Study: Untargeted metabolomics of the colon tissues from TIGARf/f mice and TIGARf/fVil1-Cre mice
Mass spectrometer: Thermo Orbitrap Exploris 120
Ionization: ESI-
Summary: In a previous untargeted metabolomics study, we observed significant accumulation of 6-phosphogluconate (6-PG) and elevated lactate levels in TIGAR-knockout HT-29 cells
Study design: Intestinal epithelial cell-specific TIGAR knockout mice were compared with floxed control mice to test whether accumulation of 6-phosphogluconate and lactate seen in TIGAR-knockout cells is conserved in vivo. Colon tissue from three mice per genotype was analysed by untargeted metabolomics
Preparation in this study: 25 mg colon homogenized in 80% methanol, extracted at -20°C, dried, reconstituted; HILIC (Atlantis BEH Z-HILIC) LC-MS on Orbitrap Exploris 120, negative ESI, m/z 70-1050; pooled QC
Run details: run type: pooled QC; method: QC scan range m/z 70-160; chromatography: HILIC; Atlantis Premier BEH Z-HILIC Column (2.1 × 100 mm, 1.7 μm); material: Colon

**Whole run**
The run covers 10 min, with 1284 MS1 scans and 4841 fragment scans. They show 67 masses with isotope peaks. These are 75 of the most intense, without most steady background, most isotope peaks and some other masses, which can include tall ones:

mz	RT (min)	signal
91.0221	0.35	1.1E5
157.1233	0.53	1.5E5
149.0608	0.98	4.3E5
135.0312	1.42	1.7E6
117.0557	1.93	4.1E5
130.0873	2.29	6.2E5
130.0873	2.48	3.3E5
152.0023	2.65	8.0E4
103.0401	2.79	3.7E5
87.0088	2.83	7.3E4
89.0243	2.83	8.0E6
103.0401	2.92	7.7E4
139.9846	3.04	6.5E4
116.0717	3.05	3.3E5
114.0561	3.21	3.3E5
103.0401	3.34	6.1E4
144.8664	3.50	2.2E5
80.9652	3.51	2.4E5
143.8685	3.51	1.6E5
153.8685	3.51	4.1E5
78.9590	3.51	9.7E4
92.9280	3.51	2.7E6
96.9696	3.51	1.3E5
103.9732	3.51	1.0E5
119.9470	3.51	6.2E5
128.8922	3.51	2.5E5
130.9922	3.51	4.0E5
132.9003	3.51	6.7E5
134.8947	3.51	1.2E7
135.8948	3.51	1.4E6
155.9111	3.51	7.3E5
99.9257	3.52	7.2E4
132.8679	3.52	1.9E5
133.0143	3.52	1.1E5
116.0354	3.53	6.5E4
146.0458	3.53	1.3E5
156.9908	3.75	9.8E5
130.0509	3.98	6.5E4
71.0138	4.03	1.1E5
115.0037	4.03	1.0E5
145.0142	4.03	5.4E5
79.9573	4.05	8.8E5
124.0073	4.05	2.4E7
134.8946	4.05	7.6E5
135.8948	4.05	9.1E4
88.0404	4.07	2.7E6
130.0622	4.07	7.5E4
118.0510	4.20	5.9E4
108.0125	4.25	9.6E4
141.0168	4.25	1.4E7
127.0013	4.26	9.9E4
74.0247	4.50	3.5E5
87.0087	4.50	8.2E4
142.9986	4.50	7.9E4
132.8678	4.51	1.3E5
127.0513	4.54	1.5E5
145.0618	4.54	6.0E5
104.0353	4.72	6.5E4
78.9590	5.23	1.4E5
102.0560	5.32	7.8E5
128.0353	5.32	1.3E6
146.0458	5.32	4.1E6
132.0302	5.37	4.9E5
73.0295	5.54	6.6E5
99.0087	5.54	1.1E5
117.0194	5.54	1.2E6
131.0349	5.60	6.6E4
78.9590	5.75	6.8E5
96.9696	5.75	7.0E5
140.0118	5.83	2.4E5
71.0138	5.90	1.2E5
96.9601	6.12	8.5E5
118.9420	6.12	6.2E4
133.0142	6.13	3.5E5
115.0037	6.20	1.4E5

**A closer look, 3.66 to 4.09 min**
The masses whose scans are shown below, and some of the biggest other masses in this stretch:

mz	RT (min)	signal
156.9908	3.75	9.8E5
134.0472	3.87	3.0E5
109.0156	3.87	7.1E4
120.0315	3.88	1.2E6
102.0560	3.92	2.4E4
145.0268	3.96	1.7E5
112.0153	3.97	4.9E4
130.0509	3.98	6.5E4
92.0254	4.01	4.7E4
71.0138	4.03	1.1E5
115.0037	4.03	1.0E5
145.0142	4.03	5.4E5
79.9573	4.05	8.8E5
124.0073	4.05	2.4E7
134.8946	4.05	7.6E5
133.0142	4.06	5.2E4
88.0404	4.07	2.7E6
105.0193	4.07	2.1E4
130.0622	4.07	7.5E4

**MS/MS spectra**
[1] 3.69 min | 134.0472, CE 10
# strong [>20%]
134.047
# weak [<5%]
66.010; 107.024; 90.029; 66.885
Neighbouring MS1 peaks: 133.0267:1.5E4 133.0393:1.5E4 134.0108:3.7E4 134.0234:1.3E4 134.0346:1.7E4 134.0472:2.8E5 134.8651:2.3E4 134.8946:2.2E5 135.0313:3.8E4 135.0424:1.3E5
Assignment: Ion formula C5H4N5-; adduct and structure open.

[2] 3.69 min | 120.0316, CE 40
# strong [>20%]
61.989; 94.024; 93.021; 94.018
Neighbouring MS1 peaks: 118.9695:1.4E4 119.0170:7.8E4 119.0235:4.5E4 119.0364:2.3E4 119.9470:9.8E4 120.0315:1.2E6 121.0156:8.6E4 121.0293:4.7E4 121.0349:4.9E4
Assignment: Tentative composition C4H2N5-. Some main peaks are unassigned, so the spectrum may be mixed.

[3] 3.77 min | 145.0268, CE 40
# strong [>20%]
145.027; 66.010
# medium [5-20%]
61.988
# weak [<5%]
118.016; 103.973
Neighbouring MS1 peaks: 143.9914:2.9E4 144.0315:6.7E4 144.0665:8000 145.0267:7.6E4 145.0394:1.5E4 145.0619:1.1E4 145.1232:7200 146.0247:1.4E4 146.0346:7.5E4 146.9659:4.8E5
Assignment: Ion formula C5HN6-; adduct and structure open.

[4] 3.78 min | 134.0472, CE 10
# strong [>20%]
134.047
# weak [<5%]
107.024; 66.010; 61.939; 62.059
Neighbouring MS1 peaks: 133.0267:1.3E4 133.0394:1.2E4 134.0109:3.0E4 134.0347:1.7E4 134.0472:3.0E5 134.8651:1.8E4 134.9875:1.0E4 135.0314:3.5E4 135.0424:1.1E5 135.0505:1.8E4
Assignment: Ion formula C5H4N5-; adduct and structure open.

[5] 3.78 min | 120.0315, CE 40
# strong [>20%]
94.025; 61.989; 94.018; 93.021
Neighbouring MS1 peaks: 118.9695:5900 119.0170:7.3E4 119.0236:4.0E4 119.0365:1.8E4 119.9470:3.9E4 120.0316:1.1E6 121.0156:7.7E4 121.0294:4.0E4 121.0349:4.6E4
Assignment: Tentative composition C4H2N5-. Some main peaks are unassigned, so the spectrum may be mixed.

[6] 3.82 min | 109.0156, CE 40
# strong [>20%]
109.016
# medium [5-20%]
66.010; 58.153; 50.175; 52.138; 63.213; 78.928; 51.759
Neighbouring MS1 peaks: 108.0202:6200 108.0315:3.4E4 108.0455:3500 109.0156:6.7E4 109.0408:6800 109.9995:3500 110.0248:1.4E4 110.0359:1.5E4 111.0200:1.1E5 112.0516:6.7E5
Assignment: Ion formula C3HN4O-; adduct and structure open. This scan alone may not settle the call.

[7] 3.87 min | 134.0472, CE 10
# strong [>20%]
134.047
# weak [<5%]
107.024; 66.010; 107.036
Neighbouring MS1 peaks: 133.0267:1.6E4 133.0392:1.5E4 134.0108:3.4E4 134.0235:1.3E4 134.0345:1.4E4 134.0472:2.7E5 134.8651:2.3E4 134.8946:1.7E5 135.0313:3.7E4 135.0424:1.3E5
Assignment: Ion formula C5H4N5-; adduct and structure open.
Annotated peaks:
  107.036 = C4H3N4- (HCN lost)
  134.047 = C5H4N5- precursor

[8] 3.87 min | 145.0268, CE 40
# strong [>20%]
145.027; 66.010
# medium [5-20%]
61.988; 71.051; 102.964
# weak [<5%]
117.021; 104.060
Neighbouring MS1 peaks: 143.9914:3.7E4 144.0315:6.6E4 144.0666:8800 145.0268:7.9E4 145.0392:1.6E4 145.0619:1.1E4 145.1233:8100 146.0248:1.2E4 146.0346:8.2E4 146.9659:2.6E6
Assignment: Tentative composition C5HN6-. This scan alone may not settle the call.

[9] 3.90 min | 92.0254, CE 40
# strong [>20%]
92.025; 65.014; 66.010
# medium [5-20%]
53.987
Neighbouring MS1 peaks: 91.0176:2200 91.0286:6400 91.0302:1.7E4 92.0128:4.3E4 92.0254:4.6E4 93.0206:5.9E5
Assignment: Ion C4H2N3-, likely [M-H]- of C4H3N3; structure open.
Annotated peaks:
  65.014 = C3HN2- (HCN lost)
  92.025 = C4H2N3- precursor

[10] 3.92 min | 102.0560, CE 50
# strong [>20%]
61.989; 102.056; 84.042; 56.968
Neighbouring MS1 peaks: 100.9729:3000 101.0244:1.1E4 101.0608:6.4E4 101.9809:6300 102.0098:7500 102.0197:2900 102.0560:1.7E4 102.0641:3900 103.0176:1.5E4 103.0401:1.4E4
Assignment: Tentative composition C4H8NO2-. Some main peaks are unassigned, so the spectrum may be mixed. The spectrum may be mixed.

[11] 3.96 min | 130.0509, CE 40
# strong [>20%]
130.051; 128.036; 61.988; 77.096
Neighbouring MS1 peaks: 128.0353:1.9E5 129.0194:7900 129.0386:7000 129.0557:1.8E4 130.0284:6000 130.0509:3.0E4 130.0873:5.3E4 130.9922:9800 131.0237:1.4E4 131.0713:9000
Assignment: Ion formula C5H8NO3-; adduct and structure open. The spectrum may be mixed.

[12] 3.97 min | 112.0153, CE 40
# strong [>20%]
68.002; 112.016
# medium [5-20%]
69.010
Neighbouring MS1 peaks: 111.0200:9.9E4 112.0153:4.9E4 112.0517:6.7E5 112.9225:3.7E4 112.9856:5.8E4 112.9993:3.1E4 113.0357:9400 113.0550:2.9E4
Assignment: Ion C3H2N3O2-, likely [M-H]- of C3H3N3O2; structure open.
Annotated peaks:
  68.002 = C2N2O-•
  69.010 = C2HN2O- (HNCO lost)
  112.016 = C3H2N3O2- precursor

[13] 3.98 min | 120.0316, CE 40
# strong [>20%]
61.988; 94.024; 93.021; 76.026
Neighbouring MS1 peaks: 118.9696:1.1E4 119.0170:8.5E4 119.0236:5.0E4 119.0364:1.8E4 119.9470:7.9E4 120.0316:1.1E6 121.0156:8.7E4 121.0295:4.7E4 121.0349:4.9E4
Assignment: Tentative composition C4H2N5-. This scan alone may not settle the call. Some main peaks are unassigned, so the spectrum may be mixed.

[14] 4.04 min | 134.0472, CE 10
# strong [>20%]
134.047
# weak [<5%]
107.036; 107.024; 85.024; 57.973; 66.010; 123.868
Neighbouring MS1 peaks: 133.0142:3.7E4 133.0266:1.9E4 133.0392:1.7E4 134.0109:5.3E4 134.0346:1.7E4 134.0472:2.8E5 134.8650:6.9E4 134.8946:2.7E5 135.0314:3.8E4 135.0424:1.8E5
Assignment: Ion formula C5H4N5-; adduct and structure open.
Annotated peaks:
  107.036 = C4H3N4- (HCN lost)
  134.047 = C5H4N5- precursor

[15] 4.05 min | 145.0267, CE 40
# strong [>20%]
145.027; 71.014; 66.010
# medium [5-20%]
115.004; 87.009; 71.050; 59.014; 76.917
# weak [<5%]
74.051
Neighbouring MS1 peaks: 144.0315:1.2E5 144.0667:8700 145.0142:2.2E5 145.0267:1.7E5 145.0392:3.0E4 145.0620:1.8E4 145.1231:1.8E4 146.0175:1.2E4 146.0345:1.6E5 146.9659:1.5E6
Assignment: Ion C5HN6-, likely [M-H]- of C5H2N6; structure open. The spectrum may be mixed.

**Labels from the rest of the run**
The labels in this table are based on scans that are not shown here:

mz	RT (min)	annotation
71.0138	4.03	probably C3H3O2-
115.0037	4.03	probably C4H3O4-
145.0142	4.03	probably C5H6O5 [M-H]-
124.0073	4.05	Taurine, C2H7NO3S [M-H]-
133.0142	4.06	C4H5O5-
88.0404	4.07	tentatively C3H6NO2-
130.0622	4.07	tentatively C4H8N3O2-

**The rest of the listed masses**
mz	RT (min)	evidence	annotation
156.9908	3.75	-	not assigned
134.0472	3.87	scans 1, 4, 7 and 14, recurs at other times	C5H4N5- (perhaps background, or a peak's tail)
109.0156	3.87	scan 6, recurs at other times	probably C3HN4O- (perhaps background, or a peak's tail)
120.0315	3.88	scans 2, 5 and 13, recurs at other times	tentatively C4H2N5- (the spectrum may be mixed) (perhaps background, or a peak's tail)
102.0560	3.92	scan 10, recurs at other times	tentatively C4H8NO2- (the spectrum may be mixed) (perhaps background, or a peak's tail)
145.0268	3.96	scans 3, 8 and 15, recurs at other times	probably C5H2N6 [M-H]- (the spectrum may be mixed) (perhaps background, or a peak's tail)
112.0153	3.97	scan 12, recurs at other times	probably C3H3N3O2 [M-H]- (perhaps background, or a peak's tail)
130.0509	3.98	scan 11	probably C5H8NO3- (the spectrum may be mixed)
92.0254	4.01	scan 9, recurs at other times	probably C4H3N3 [M-H]- (perhaps background, or a peak's tail)
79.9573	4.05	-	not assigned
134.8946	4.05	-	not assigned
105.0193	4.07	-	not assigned